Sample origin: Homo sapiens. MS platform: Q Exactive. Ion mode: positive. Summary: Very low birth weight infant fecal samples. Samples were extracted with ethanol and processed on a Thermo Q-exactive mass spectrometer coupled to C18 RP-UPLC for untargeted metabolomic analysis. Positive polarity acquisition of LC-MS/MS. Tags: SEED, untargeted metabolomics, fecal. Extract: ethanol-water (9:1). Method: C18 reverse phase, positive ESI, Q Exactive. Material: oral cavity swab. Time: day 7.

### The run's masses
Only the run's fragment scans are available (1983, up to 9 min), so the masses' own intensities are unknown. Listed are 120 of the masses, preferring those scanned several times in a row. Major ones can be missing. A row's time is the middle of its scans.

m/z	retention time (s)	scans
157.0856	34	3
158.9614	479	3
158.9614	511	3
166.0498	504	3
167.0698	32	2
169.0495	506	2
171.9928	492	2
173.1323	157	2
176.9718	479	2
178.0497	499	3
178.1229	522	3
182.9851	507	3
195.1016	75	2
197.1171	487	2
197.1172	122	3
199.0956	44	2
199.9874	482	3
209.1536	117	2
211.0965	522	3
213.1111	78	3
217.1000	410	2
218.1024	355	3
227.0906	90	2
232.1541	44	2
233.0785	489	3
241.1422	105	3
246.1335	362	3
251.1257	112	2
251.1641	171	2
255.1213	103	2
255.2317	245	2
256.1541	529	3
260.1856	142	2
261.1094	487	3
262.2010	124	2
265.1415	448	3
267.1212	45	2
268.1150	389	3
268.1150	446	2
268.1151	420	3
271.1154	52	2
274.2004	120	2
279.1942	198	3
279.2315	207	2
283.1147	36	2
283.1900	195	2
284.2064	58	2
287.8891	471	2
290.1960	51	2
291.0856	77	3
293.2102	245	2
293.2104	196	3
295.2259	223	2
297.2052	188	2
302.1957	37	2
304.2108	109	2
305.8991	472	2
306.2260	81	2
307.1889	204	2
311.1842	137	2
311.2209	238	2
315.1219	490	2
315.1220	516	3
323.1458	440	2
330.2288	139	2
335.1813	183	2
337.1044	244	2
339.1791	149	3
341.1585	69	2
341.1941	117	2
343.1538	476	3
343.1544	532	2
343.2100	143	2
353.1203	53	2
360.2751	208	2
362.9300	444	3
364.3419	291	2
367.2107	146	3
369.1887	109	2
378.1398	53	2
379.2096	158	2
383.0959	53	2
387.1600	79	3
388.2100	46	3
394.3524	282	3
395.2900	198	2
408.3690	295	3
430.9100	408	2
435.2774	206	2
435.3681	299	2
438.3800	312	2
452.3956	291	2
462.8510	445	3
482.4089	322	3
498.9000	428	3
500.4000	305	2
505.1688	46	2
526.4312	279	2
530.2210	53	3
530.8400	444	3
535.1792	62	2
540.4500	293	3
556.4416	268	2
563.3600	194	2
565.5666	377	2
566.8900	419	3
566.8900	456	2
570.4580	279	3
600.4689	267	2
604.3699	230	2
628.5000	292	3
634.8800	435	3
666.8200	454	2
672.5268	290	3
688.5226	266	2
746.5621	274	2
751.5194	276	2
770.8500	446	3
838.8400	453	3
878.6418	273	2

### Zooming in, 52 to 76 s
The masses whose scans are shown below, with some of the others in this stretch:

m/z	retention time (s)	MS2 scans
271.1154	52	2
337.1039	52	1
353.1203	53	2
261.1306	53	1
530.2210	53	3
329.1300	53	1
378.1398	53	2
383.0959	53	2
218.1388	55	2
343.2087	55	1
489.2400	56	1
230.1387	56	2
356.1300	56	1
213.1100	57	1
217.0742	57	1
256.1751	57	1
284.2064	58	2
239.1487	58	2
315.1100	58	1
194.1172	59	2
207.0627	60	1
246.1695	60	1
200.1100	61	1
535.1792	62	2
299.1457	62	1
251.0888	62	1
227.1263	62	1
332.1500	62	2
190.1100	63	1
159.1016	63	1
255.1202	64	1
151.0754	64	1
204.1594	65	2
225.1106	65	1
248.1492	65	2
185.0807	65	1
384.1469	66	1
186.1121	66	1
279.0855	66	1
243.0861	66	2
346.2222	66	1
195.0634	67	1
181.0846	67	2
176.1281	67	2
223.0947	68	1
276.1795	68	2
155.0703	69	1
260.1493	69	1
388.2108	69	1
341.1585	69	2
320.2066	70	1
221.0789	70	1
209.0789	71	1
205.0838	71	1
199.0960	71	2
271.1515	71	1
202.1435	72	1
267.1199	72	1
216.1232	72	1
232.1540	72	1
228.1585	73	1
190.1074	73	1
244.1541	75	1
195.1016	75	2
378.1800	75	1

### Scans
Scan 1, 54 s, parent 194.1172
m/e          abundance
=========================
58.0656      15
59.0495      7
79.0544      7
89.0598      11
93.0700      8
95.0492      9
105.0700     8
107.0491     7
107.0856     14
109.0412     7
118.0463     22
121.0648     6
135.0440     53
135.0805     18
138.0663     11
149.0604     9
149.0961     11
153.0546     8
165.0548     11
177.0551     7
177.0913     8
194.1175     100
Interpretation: Mass differences fit NH3 to 177.0913, C2H7N to 149.0604, C3H9N to 135.0440. Tentative composition C11H16NO2+. (p = 0.89)

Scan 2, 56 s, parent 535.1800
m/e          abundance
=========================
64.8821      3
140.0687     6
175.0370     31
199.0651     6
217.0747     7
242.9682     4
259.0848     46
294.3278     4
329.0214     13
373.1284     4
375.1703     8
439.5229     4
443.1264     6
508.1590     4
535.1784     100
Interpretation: [M+H]+ of C25H25F3N4O6; best candidate, uncertain: O=[N+]([O-])c1cn2c(n1)OC(COc1ccc(N3CCC(OCc4ccc(OC(F)(F)F)cc4)CC3)cc1)C2. This scan alone may not settle the call. (p = 0.58).
Chance of each structure for C25H25F3N4O6 [M+H]+:
- O=[N+]([O-])c1cn2c(n1)OC(COc1ccc(N3CCC(OCc4ccc(OC(F)(F)F)cc4)CC3)cc1)C2 (58%)
- not listed (42%)

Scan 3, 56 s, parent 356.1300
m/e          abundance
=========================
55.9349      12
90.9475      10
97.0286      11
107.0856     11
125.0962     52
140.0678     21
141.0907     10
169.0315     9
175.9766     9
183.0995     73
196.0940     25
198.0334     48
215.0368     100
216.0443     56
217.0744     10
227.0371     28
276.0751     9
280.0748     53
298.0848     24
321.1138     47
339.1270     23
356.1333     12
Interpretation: Likely iron adduct ion: FeC16H28O5+. This scan alone may not settle the call. (p = 0.79)

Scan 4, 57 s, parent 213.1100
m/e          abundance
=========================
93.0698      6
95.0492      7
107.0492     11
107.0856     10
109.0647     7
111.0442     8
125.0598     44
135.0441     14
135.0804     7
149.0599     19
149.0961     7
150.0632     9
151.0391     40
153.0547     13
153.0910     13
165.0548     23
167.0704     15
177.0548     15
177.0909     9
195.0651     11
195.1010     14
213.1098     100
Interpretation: Tentative composition C9H18NaO4+. This spectrum alone may not be enough to confirm it.

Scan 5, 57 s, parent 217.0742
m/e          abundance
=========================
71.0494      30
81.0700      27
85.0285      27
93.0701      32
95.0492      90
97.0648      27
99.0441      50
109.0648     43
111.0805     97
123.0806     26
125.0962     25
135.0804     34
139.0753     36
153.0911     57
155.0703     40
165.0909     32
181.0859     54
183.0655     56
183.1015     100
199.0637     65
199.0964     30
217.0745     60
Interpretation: Mass differences fit H2O to 199.0637. Low-mass fragments fit 111.0805 C7H11O+, 109.0648 C7H9O+, 95.0492 C6H7O+, 93.0701 C7H9+, 71.0494 C4H7O+. No confident formula. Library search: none.

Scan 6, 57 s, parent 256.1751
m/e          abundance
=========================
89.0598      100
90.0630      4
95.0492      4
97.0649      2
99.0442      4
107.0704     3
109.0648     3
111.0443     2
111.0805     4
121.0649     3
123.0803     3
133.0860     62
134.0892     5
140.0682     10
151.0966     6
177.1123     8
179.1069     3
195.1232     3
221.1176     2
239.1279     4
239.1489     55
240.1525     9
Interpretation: Mass differences fit NH3 to 239.1489. [M+NH4]+ of C10H22O6, probably pentaethylene glycol, OCCOCCOCCOCCOCCO. (p = 0.80). Likely class: Organooxygen compounds.
Chance of each structure for C10H22O6 [M+NH4]+:
- pentaethylene glycol, OCCOCCOCCOCCOCCO (80%)
- not listed (20%)

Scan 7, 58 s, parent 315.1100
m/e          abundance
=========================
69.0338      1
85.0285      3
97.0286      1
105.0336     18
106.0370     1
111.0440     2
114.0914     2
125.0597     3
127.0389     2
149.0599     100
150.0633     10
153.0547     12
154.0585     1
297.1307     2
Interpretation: Low-mass fragments fit 153.0547 C8H9O3+. Tentative formulas, best first: C15H15N4O4+ 0.13. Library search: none.

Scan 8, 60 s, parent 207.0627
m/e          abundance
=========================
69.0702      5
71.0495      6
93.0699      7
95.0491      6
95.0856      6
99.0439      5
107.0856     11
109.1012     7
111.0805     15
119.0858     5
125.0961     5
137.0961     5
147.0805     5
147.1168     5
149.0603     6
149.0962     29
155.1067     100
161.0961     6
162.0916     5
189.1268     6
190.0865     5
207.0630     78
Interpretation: Tentative composition C9H12NaO4+. Some main peaks are unassigned, so the spectrum may be mixed.

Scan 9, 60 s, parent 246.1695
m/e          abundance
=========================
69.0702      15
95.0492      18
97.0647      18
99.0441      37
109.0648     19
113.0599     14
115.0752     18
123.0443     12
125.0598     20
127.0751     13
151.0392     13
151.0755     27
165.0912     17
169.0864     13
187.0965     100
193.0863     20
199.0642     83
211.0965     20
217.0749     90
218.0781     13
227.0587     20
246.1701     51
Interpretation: Mass differences fit C3H9N to 187.0965. Ion C12H24NO4+, likely [M]+ of C12H24NO4; structure open. (p = 0.77).
Chance of each structure for C12H24NO4 [M]+:
- 2-(6-carboxyhexanoyloxy)ethyl-trimethylazanium, C[N+](C)(C)CCOC(=O)CCCCCC(=O)O (in silico) (12%)
- not listed (88%)

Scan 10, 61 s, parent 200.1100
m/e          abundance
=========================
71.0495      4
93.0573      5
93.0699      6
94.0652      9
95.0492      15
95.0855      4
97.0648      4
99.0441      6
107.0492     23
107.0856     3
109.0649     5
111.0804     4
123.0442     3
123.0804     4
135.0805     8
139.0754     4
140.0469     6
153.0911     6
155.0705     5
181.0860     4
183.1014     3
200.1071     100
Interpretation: Low-mass fragments fit 109.0649 C7H9O+, 95.0492 C6H7O+, 94.0652 C6H8N+, 93.0699 C7H9+, 71.0495 C4H7O+. Tentative formulas, best first: C10H18NOS+ 0.80. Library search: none.

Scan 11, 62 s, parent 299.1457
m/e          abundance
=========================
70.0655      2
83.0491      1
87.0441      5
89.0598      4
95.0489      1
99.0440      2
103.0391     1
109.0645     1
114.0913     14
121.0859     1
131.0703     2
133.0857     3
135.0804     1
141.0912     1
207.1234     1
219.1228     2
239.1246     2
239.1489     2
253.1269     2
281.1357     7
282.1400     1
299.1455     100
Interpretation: Mass differences fit H2O to 281.1357, C2H4O2 to 239.1246. Low-mass fragments fit 141.0912 C8H13O2+, 103.0391 C4H7O3+, 89.0598 C4H9O2+, 87.0441 C4H7O2+, 70.0655 C4H8N+. Commonly read as 89.0598 (polyethylene glycol unit), though other structures fit. Tentative formulas, best first: C10H23N2O8+ 0.65. The first would be C10H22N2O8 as [M+H]+. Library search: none.

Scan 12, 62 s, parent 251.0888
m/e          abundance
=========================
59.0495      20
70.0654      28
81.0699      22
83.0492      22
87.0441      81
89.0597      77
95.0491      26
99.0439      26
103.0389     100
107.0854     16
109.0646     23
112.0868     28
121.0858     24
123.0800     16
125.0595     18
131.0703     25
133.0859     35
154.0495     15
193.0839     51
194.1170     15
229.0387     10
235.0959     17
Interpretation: Low-mass fragments fit 112.0868 C5H10N3+, 103.0389 C4H7O3+, 89.0597 C4H9O2+, 87.0441 C4H7O2+, 70.0654 C4H8N+. Commonly read as 89.0597 (polyethylene glycol unit), 70.0654 (proline immonium), though other structures fit. Tentative formulas, best first: C9H11N6O3+ 0.10. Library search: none.

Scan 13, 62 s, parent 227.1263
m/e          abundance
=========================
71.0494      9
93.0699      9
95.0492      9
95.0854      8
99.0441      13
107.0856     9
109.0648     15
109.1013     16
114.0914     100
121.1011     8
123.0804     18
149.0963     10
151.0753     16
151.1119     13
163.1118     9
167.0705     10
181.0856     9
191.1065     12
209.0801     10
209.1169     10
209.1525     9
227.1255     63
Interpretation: Low-mass fragments fit 151.1119 C10H15O+, 109.1013 C8H13+, 109.0648 C7H9O+, 107.0856 C8H11+, 95.0492 C6H7O+. No confident formula. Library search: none.

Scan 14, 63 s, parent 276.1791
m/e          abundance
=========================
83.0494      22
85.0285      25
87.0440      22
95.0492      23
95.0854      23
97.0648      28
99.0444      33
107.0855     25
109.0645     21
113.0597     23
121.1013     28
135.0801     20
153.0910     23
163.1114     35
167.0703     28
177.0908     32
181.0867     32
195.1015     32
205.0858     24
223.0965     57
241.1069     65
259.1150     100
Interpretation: Tentative composition C13H26NO5+. This ion alone may not settle the call. (p = 0.86)

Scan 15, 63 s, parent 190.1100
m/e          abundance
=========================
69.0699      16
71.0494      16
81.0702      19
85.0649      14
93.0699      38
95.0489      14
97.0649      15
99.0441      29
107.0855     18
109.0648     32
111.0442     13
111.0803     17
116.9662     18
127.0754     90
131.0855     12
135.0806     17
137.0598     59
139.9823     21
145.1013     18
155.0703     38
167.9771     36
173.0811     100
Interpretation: Low-mass fragments fit 145.1013 C11H13+, 131.0855 C10H11+, 81.0702 C6H9+, 69.0699 C5H9+. No confident formula. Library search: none.

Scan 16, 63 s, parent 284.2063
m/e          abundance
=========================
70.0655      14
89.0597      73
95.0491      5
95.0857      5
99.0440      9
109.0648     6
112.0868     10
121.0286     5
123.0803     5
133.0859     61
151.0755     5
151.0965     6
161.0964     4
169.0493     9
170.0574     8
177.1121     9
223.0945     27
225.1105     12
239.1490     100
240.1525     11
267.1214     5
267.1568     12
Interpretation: Mass differences fit C2H7N to 239.1490. Ion C12H30NO6+, likely [M+NH4]+ of C12H26O6; structure open. (p = 0.81).
Chance of each structure for C12H26O6 [M+NH4]+:
- 3,6,9,12,15-Pentaoxaheptadecan-1-ol, CCOCCOCCOCCOCCOCCO (30%)
- not listed (70%)

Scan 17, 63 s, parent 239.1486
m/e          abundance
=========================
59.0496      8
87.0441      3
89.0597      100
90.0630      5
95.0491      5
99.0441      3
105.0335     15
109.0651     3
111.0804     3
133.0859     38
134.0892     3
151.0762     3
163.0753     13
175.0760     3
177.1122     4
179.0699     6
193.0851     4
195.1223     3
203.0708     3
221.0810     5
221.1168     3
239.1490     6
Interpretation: Elutes with scan 6, and the two masses fit one molecule, C10H22O6, as [M+NH4]+ there and [M+H]+ here. Likely pentaethylene glycol, OCCOCCOCCOCCOCCO or a close isomer (C10H22O6, [M+H]+). (p = 0.71). Likely class: Organooxygen compounds.
Chance of each structure for C10H22O6 [M+H]+:
- pentaethylene glycol, OCCOCCOCCOCCOCCO (44%)
- not listed (56%)

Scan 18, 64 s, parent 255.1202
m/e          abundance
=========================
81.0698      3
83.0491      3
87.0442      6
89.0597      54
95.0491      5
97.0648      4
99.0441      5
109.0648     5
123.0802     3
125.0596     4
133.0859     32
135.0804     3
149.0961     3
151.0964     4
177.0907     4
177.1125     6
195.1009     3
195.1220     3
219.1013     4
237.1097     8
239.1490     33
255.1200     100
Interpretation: Mass differences fit H2O to 237.1097. Ion C11H20NaO5+, likely [M+Na]+ of C11H20O5; structure open. This scan alone may not settle the call. (p = 0.73)

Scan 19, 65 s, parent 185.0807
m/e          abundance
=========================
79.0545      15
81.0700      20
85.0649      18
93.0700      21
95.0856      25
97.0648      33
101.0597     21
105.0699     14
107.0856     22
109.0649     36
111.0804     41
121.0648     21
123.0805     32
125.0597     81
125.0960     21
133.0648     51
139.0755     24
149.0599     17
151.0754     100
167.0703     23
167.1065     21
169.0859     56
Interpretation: Mass differences fit H2O to 167.0703, CH2O2 to 139.0755, C2H4O2 to 125.0597, C2H2O3 to 111.0804. Composition C9H13O4+; not identified further. (p = 0.99)

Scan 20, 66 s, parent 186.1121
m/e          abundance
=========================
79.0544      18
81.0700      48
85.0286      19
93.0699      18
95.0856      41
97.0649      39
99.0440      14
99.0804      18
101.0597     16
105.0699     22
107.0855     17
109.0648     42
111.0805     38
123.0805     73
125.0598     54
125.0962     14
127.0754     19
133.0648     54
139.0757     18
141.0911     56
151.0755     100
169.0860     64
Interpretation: Composition C9H16NO3+; not identified further. (p = 0.99)

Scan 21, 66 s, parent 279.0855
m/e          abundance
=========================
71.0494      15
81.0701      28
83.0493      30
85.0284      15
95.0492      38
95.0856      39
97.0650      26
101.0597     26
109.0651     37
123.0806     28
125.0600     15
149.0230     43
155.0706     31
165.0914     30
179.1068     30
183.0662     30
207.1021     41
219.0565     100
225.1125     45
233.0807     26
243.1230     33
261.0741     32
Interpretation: Mass differences fit H2O to 261.0741, CH2O2 to 233.0807. Low-mass fragments fit 155.0706 C8H11O3+, 109.0651 C7H9O+, 95.0856 C7H11+, 95.0492 C6H7O+, 83.0493 C5H7O+. No confident formula. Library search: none.

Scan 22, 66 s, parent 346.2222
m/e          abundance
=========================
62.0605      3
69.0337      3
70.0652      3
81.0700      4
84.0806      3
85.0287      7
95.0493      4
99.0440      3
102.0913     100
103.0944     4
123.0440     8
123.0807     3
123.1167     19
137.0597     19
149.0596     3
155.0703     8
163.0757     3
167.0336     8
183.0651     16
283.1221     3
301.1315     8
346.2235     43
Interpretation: Tentative composition C17H32NO6+. (p = 0.53)

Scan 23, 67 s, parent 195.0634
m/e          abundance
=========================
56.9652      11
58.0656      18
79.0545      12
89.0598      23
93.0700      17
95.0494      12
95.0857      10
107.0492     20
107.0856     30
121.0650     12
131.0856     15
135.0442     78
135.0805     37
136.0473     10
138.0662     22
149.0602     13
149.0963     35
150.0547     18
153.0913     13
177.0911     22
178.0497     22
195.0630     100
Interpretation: Tentative composition C8H12NaO4+. This scan alone may not settle the call. (p = 0.77)

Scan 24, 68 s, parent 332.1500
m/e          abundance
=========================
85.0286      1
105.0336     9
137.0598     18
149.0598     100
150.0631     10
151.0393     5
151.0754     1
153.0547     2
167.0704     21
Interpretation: [M+NH4]+ of C18H18O5; best candidate, uncertain: Diethylene glycol dibenzoate, O=C(OCCOCCOC(=O)c1ccccc1)c1ccccc1. (p = 0.67). Likely class: Benzene and substituted derivatives.
Chance of each structure for C18H18O5 [M+NH4]+:
- Diethylene glycol dibenzoate, O=C(OCCOCCOC(=O)c1ccccc1)c1ccccc1 (67%)
- not listed (33%)

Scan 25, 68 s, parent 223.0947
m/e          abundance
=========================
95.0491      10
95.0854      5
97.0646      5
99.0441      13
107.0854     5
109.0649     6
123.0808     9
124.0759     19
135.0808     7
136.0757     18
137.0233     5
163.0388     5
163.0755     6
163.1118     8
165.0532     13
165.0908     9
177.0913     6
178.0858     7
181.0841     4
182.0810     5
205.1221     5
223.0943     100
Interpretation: Mass differences fit C2H2O to 181.0841. Composition C10H16NaO4+; not identified further. This ion alone may not settle the call. (p = 0.90)

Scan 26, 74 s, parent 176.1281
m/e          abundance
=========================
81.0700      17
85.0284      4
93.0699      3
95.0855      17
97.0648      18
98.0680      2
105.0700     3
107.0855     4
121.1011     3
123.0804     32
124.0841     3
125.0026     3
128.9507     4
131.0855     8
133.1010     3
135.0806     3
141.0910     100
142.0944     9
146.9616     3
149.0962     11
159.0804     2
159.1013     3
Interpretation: Mass differences fit H2O + NH3 to 141.0910. Ion C8H18NO3+, likely [M+NH4]+ of C8H14O3; structure open. (p = 0.89)

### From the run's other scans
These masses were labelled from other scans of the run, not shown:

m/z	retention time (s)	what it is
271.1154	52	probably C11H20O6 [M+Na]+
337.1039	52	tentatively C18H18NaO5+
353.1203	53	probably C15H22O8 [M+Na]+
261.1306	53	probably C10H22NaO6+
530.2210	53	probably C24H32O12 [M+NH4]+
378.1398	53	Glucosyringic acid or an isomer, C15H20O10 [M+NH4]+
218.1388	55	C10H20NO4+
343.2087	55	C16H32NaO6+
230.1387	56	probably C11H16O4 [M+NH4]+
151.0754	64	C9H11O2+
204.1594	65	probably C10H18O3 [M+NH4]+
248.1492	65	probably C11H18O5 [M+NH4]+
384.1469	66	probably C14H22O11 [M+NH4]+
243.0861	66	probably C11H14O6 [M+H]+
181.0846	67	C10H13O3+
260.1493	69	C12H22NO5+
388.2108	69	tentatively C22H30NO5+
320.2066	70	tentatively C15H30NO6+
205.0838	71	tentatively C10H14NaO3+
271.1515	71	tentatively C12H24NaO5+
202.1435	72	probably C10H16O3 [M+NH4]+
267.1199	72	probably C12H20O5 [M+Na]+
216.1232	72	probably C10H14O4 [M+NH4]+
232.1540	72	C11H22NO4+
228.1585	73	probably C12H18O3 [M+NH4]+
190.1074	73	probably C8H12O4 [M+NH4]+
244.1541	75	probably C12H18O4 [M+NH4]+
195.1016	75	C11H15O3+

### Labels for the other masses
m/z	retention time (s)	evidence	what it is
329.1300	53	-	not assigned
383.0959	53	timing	probably [M+Na]+ of the molecule that gives 378.1398 (Glucosyringic acid or an isomer)
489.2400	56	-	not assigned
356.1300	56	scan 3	probably an iron adduct ion
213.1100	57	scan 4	tentatively C9H18NaO4+
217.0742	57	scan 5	not assigned
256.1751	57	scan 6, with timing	probably [M+NH4]+ of the molecule that gives 239.1487 (likely pentaethylene glycol or an isomer), usually a lab contaminant
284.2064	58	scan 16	probably C12H26O6 [M+NH4]+
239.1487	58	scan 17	likely pentaethylene glycol or an isomer, C10H22O6 [M+H]+, usually a lab contaminant
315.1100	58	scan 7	not assigned
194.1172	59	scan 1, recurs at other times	tentatively C11H16NO2+ (perhaps background, or a peak's tail)
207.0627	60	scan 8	tentatively C9H12NaO4+ (the spectrum may be mixed)
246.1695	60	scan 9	probably C12H24NO4 [M]+
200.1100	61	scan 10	not assigned
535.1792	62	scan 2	tentatively O=[N+]([O-])c1cn2c(n1)OC(COc1ccc(N3CCC(OCc4ccc(OC(F)(F)F)cc4)CC3)cc1)C2, C25H25F3N4O6 [M+H]+
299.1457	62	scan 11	not assigned
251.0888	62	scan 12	not assigned
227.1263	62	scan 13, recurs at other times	not assigned (perhaps background, or a peak's tail)
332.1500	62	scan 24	tentatively Diethylene glycol dibenzoate, C18H18O5 [M+NH4]+, usually a lab contaminant
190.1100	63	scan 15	not assigned
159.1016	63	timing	probably [M+H]+ of the molecule that gives 176.1281 (C8H14O3)
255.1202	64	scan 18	probably C11H20O5 [M+Na]+
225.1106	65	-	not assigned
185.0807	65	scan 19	C9H13O4+
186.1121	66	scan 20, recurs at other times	C9H16NO3+ (perhaps background, or a peak's tail)
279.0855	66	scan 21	not assigned
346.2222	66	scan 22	tentatively C17H32NO6+
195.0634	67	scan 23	tentatively C8H12NaO4+
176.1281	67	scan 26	probably C8H14O3 [M+NH4]+
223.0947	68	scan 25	probably C10H16NaO4+
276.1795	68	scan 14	tentatively C13H26NO5+
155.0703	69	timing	probably [M+H-H2O]+ of the molecule that gives 190.1074 (C8H12O4)
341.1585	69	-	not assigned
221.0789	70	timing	probably [M+Na]+ of the molecule that gives 216.1232 (C10H14O4)
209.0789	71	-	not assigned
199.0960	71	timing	probably [M+H]+ of the molecule that gives 216.1232 (C10H14O4)
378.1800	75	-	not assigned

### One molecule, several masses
- At 53 s, 2 masses probably come from one molecule, Glucosyringic acid or an isomer (C15H20O10): 378.1398 [M+NH4]+ and 383.0959 [M+Na]+.
- At 58 s, 2 masses probably come from one molecule, likely pentaethylene glycol or an isomer (C10H22O6), usually a lab contaminant: 239.1487 [M+H]+ and 256.1751 [M+NH4]+.
- At 67 s, 2 masses probably come from one molecule, C8H14O3: 176.1281 [M+NH4]+ and 159.1016 [M+H]+.
- At 72 s, 3 masses probably come from one molecule, C10H14O4: 216.1232 [M+NH4]+, 199.0960 [M+H]+ and 221.0789 [M+Na]+.
- At 73 s, 2 masses probably come from one molecule, C8H12O4: 190.1074 [M+NH4]+ and 155.0703 [M+H-H2O]+.